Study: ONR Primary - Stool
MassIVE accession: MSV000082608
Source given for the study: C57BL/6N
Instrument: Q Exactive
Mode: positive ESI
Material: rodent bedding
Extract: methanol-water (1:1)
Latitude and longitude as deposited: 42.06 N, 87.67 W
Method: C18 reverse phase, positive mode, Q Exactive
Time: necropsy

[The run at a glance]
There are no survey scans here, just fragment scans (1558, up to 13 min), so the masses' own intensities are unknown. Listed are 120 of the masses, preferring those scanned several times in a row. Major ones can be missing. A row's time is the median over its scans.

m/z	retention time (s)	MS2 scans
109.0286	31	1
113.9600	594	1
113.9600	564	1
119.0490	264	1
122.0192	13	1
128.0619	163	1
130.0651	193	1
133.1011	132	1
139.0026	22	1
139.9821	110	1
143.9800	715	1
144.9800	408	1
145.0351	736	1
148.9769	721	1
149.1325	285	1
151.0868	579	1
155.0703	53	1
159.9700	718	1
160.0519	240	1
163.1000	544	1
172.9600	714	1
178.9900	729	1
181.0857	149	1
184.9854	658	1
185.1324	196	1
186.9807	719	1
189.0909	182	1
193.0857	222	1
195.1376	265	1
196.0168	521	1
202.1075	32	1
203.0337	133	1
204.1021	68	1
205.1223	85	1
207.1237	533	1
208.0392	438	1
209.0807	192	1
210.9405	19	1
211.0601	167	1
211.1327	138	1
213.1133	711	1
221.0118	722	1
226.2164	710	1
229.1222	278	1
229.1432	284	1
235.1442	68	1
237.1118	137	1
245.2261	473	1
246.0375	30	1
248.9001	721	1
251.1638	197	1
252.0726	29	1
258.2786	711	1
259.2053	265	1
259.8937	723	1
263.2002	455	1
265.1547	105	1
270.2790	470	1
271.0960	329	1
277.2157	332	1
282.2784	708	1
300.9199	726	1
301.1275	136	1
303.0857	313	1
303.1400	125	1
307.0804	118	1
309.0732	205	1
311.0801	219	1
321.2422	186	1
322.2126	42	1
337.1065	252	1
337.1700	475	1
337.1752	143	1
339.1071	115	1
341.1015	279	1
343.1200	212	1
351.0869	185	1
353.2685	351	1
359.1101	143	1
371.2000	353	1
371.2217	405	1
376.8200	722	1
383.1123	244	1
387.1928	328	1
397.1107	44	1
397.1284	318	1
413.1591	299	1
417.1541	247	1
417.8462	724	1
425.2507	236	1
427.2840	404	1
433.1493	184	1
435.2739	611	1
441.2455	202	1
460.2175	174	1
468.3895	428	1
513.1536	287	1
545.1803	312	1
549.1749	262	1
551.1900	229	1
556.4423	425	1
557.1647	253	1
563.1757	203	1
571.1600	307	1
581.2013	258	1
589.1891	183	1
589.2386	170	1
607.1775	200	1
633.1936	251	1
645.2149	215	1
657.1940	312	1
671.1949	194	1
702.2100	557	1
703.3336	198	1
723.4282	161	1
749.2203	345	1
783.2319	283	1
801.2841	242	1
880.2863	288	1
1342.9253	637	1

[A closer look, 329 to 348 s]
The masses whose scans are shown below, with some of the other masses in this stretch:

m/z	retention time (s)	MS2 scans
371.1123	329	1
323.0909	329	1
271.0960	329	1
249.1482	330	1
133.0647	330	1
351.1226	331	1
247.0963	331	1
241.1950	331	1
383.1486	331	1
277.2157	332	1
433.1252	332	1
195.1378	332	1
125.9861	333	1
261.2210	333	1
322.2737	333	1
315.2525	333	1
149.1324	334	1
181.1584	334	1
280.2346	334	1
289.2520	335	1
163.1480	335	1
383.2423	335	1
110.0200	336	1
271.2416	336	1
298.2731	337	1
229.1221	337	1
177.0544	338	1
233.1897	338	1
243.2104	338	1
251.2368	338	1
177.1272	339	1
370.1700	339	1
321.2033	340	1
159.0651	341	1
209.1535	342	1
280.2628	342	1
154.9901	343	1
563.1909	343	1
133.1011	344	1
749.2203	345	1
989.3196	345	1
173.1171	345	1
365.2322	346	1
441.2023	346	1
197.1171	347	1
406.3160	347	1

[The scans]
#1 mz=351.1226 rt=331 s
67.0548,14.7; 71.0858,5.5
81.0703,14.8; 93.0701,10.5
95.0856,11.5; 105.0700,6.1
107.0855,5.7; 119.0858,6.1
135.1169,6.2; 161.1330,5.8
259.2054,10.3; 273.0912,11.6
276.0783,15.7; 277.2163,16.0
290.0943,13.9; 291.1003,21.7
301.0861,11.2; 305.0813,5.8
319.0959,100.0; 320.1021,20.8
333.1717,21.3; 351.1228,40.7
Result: Ion formula probably C21H19O5+. Confidence 0.71.
Assigned peaks:
67.0548 C5H7+
71.0858 C5H11+
81.0703 C6H9+
93.0701 C7H9+
95.0856 C7H11+
105.0700 C8H9+
107.0855 C8H11+
119.0858 C9H11+
273.0912 C19H13O2+ (C2H6O3 lost)
276.0783 C18H12O3+•
290.0943 C19H14O3+•
301.0861 C20H13O3+
305.0813 C19H13O4+ (C2H6O lost)
319.0959 C20H15O4+ (CH4O lost)
351.1228 precursor

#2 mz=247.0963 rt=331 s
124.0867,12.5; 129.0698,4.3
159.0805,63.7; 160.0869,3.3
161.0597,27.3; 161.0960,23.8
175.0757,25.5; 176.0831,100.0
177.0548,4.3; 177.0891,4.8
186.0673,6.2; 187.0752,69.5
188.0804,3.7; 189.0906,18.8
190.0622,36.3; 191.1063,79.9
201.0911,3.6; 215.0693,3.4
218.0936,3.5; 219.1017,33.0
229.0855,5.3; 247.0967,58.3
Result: Composition C14H15O4+; not identified further. Confidence 0.99.
Assigned peaks:
129.0698 C10H9+
159.0805 C11H11O+ (C3H4O3 lost)
161.0597 C10H9O2+ (C4H6O2 lost)
161.0960 C11H13O+ (C3H2O3 lost)
175.0757 C11H11O2+ (C3H4O2 lost)
176.0831 C11H12O2+•
177.0548 C10H9O3+ (C4H6O lost)
187.0752 C12H11O2+ (C2H4O2 lost)
189.0906 C12H13O2+ (C2H2O2 lost)
190.0622 C11H10O3+•
191.1063 C12H15O2+ (C2O2 lost)
219.1017 C13H15O3+ (CO lost)
229.0855 C14H13O3+ (H2O lost)
247.0967 precursor

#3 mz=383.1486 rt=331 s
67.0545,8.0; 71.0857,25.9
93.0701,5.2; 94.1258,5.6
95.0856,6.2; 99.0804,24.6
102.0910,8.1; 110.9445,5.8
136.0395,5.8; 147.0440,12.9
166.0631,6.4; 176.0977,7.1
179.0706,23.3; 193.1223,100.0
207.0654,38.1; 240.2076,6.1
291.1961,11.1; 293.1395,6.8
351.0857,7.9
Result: Ion formula probably C22H23O6+. Confidence 0.65.
Assigned peaks:
67.0545 C5H7+
71.0857 C5H11+
93.0701 C7H9+
95.0856 C7H11+
99.0804 C6H11O+
147.0440 C9H7O2+
179.0706 C10H11O3+
193.1223 C12H17O2+
207.0654 C11H11O4+

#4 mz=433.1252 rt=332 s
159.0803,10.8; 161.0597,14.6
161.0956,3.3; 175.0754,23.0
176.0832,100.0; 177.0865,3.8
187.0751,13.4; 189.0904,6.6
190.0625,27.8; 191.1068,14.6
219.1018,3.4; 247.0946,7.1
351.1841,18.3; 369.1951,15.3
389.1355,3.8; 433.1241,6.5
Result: Candidate ion formulas, none certain: C23H22NaO7+, score 0.86. The first would be C23H22O7 as [M+Na]+. Assuming C23H22NaO7+: fragment formulas: 247.0946 C12H16NaO4+, 191.1068 C12H15O2+, 189.0904 C12H13O2+, 187.0751 C12H11O2+, 175.0754 C11H11O2+, 161.0597 C10H9O2+, 159.0803 C11H11O+.

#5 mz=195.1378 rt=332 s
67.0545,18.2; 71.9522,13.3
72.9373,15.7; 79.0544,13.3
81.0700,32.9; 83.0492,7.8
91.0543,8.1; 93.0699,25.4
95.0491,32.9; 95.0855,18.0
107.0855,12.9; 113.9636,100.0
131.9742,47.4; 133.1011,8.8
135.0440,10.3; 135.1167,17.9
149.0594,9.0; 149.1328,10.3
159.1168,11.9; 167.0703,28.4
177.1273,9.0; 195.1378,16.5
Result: Composition C12H19O2+; not identified further.

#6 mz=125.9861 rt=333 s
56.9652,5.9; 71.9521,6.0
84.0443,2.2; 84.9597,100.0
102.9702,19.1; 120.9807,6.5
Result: Likely calcium adduct ion: CaC3H4NO2+. Confidence 0.65.

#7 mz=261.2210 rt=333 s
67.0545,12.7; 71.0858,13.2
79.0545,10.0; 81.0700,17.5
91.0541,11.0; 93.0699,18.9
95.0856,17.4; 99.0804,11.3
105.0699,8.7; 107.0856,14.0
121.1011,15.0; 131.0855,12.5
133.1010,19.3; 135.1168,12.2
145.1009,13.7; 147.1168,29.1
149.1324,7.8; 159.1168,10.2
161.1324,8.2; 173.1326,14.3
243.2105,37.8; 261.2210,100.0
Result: A weak lead: FA 18:3, C18H30O2, [M+H-H2O]+. Confidence 0.53.
Assigned peaks:
67.0545 C5H7+
71.0858 C5H11+
79.0545 C6H7+
81.0700 C6H9+
91.0541 C7H7+
93.0699 C7H9+
95.0856 C7H11+
99.0804 C6H11O+
105.0699 C8H9+
107.0856 C8H11+
121.1011 C9H13+
131.0855 C10H11+
133.1010 C10H13+
135.1168 C10H15+
145.1009 C11H13+
147.1168 C11H15+
149.1324 C11H17+
159.1168 C12H15+
161.1324 C12H17+
173.1326 C13H17+ (C5H12O lost)
243.2105 C18H27+ (H2O lost)
261.2210 precursor

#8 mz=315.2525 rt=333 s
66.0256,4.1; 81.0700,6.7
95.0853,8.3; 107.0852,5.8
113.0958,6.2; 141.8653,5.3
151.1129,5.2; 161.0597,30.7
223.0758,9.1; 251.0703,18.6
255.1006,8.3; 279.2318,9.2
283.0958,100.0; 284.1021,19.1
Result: Composition C18H35O4+; not identified further. A better scan would help confirm this. Some main peaks are unassigned, so the spectrum may be mixed.

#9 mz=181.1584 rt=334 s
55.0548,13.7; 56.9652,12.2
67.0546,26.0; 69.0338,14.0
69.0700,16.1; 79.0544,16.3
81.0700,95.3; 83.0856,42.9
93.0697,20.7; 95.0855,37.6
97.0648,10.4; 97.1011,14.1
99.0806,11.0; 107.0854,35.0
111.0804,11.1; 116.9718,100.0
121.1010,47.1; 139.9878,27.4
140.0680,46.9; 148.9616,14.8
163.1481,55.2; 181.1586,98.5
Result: Composition C12H21O+; not identified further. Confidence 1.00.
Assigned peaks:
55.0548 C4H7+
67.0546 C5H7+
69.0338 C4H5O+
69.0700 C5H9+
79.0544 C6H7+
81.0700 C6H9+
83.0856 C6H11+ (C6H10O lost)
93.0697 C7H9+ (C5H12O lost)
95.0855 C7H11+ (C5H10O lost)
97.0648 C6H9O+ (C6H12 lost)
97.1011 C7H13+ (C5H8O lost)
99.0806 C6H11O+ (C6H10 lost)
107.0854 C8H11+ (C4H10O lost)
111.0804 C7H11O+ (C5H10 lost)
121.1010 C9H13+ (C3H8O lost)
163.1481 C12H19+ (H2O lost)
181.1586 precursor

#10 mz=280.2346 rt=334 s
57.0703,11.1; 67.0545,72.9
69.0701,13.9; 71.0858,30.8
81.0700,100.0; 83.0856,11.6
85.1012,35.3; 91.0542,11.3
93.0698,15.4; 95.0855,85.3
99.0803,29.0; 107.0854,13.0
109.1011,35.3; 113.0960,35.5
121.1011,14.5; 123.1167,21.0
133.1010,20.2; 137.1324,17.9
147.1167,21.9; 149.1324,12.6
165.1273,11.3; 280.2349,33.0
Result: Ion formula probably C18H31O2+. What was isolated is the M+1 isotope of that ion. Confidence 0.88.

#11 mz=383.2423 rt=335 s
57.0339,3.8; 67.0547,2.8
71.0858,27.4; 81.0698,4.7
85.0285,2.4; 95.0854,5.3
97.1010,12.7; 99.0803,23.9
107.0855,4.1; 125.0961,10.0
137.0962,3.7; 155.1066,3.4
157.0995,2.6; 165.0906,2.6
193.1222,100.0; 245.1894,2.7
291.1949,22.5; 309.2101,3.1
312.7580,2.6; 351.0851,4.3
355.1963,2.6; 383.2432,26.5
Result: Ion C21H35O6+, likely [M+H]+ of C21H34O6; structure open. Confidence 0.73.
Assigned peaks:
71.0858 C5H11+
81.0698 C6H9+
95.0854 C7H11+
97.1010 C7H13+
99.0803 C6H11O+
107.0855 C8H11+
125.0961 C8H13O+
193.1222 C12H17O2+
291.1949 C18H27O3+ (C3H8O3 lost)
383.2432 precursor

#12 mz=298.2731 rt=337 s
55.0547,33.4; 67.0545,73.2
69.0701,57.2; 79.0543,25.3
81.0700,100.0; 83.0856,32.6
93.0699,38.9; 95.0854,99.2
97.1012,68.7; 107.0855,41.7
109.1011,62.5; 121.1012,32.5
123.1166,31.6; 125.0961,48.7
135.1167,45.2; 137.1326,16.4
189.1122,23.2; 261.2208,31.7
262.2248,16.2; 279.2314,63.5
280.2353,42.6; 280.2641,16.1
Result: Composition C18H36NO2+; not identified further. Confidence 0.97.
Assigned peaks:
55.0547 C4H7+
67.0545 C5H7+
69.0701 C5H9+
79.0543 C6H7+
81.0700 C6H9+
83.0856 C6H11+
93.0699 C7H9+
95.0854 C7H11+
97.1012 C7H13+
107.0855 C8H11+
109.1011 C8H13+
121.1012 C9H13+
123.1166 C9H15+
125.0961 C8H13O+
135.1167 C10H15+
137.1326 C10H17+
280.2641 C18H34NO+ (H2O lost)

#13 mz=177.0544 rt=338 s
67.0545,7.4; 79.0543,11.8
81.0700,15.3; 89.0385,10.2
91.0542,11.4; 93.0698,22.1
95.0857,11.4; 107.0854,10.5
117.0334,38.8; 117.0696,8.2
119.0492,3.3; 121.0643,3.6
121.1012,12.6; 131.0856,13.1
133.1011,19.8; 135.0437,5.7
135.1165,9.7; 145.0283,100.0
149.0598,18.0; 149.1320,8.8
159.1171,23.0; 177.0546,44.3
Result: Ion C10H9O3+, likely [M+H]+ of C10H8O3; structure open. Confidence 0.90.
Assigned peaks:
79.0543 C6H7+ (C4H2O3 lost)
89.0385 C7H5+ (C3H4O3 lost)
91.0542 C7H7+ (C3H2O3 lost)
93.0698 C7H9+ (C3O3 lost)
117.0334 C8H5O+ (C2H4O2 lost)
135.0437 C8H7O2+ (C2H2O lost)
145.0283 C9H5O2+ (CH4O lost)
149.0598 C9H9O2+ (CO lost)
177.0546 precursor

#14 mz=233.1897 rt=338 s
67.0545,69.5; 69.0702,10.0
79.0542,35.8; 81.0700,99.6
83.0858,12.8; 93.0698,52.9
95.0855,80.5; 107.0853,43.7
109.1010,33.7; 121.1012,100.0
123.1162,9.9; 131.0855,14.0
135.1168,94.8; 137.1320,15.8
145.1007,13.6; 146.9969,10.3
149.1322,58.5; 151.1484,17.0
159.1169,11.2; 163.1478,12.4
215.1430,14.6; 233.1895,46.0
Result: Composition C16H25O+; not identified further. A better scan would help confirm this. Confidence 0.98.
Assigned peaks:
67.0545 C5H7+
69.0702 C5H9+
79.0542 C6H7+
81.0700 C6H9+
83.0858 C6H11+
93.0698 C7H9+
95.0855 C7H11+
107.0853 C8H11+
109.1010 C8H13+
121.1012 C9H13+
123.1162 C9H15+
131.0855 C10H11+
135.1168 C10H15+ (C6H10O lost)
137.1320 C10H17+ (C6H8O lost)
145.1007 C11H13+ (C5H12O lost)
149.1322 C11H17+ (C5H8O lost)
151.1484 C11H19+ (C5H6O lost)
159.1169 C12H15+ (C4H10O lost)
163.1478 C12H19+ (C4H6O lost)
233.1895 precursor

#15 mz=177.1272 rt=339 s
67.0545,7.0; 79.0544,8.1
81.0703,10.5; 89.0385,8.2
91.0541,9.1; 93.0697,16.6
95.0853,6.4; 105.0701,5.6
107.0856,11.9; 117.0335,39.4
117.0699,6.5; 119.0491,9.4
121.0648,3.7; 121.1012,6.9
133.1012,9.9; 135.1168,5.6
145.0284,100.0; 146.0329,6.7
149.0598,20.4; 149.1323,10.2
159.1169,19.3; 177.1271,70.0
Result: Composition C12H17O+; not identified further. May be an in-source fragment.

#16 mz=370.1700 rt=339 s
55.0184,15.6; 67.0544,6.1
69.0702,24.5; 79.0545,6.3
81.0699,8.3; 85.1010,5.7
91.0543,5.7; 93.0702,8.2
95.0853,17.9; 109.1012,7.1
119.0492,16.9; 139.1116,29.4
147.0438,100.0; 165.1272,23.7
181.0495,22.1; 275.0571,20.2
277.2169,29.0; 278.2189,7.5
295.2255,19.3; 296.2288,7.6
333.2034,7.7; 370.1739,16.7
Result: By mass alone: 165.1272 C11H17O+, 139.1116 C9H15O+, 109.1012 C8H13+, 95.0853 C7H11+, 93.0702 C7H9+, 91.0543 C7H7+, 85.1010 C6H13+, 81.0699 C6H9+, 79.0545 C6H7+, 69.0702 C5H9+, 67.0544 C5H7+, 55.0184 C3H3O+.

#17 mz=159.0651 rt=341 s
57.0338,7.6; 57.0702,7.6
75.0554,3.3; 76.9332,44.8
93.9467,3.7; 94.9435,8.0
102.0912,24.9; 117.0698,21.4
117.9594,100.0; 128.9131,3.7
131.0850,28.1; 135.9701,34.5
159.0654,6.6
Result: Reads as inorganic or metal-containing ion. A better scan would help confirm this. Confidence 0.78.

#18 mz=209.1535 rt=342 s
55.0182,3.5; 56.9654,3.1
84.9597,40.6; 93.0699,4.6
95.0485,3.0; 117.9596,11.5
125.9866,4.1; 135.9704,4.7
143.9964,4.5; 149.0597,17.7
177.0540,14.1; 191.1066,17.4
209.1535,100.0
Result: Composition C13H21O2+; not identified further. A better scan would help confirm this. Some main peaks are unassigned, so the spectrum may be mixed.

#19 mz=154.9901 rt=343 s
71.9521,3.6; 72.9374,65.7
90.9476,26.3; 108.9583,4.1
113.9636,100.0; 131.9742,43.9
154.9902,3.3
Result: Reads as inorganic or metal-containing ion. Confidence 0.80.

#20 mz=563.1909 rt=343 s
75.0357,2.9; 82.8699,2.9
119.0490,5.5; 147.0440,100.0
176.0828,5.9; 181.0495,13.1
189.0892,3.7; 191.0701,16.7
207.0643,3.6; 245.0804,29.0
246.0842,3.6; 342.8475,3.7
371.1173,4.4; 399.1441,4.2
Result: Ion formula probably C31H31O10+. Confidence 0.83.
Assigned peaks:
119.0490 C8H7O+
147.0440 C9H7O2+
181.0495 C9H9O4+
191.0701 C11H11O3+
245.0804 C14H13O4+
399.1441 C22H23O7+

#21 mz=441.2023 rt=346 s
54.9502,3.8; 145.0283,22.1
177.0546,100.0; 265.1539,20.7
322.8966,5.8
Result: Likely Diferuloyl putrescine, COc1cc(C=CC(=O)NCCCCNC(=O)C=Cc2ccc(O)c(OC)c2)ccc1O or a close isomer (C24H28N2O6, [M+H]+). Confidence 0.89. Likely class: Cinnamic acids and derivatives.
Assigned peaks:
145.0283 C9H5O2+
177.0546 C10H9O3+
265.1539 C14H21N2O3+
Possible structures for C24H28N2O6 [M+H]+ (probability):
Diferuloyl putrescine, COc1cc(C=CC(=O)NCCCCNC(=O)C=Cc2ccc(O)c(OC)c2)ccc1O (0.28)
COc1cc(C=CC(=O)N(CCCCN)C(=O)C=Cc2ccc(O)c(OC)c2)ccc1O (0.05)
not listed (0.67)

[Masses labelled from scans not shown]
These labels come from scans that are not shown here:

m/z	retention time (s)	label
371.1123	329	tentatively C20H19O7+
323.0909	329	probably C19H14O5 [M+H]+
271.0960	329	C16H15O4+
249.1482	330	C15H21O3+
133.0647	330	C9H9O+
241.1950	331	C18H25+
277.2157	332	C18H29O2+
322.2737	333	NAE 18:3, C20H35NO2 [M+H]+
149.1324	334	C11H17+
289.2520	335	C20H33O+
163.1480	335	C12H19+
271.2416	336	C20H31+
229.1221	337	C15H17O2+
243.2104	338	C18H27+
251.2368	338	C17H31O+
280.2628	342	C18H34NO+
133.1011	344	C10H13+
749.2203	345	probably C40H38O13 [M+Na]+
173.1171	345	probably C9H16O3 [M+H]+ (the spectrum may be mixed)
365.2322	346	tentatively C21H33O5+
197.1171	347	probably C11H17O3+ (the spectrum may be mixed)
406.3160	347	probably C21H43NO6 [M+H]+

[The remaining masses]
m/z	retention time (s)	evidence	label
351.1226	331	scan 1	tentatively C21H19O5+
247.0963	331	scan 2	C14H15O4+
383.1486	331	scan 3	tentatively C22H23O6+
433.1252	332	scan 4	unassigned
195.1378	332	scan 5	probably C12H19O2+
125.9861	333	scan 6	probably a calcium adduct ion
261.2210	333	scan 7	tentatively FA 18:3, C18H30O2 [M+H-H2O]+
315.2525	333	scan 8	probably C18H35O4+ (the spectrum may be mixed)
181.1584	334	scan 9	C12H21O+
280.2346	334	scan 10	perhaps an isotope peak of C18H31O2+
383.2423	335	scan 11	probably C21H34O6 [M+H]+
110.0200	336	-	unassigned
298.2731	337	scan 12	C18H36NO2+
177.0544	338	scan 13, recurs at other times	probably C10H8O3 [M+H]+ (perhaps background, or a peak's tail)
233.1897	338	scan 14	probably C16H25O+
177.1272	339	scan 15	probably C12H17O+
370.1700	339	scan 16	unassigned
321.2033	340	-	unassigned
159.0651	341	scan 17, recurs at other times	probably an inorganic or metal-containing ion (perhaps background, or a peak's tail)
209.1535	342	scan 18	probably C13H21O2+ (the spectrum may be mixed)
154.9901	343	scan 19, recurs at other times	probably an inorganic or metal-containing ion (perhaps background, or a peak's tail)
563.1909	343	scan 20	tentatively C31H31O10+
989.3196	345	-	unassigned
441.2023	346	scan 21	likely Diferuloyl putrescine or an isomer, C24H28N2O6 [M+H]+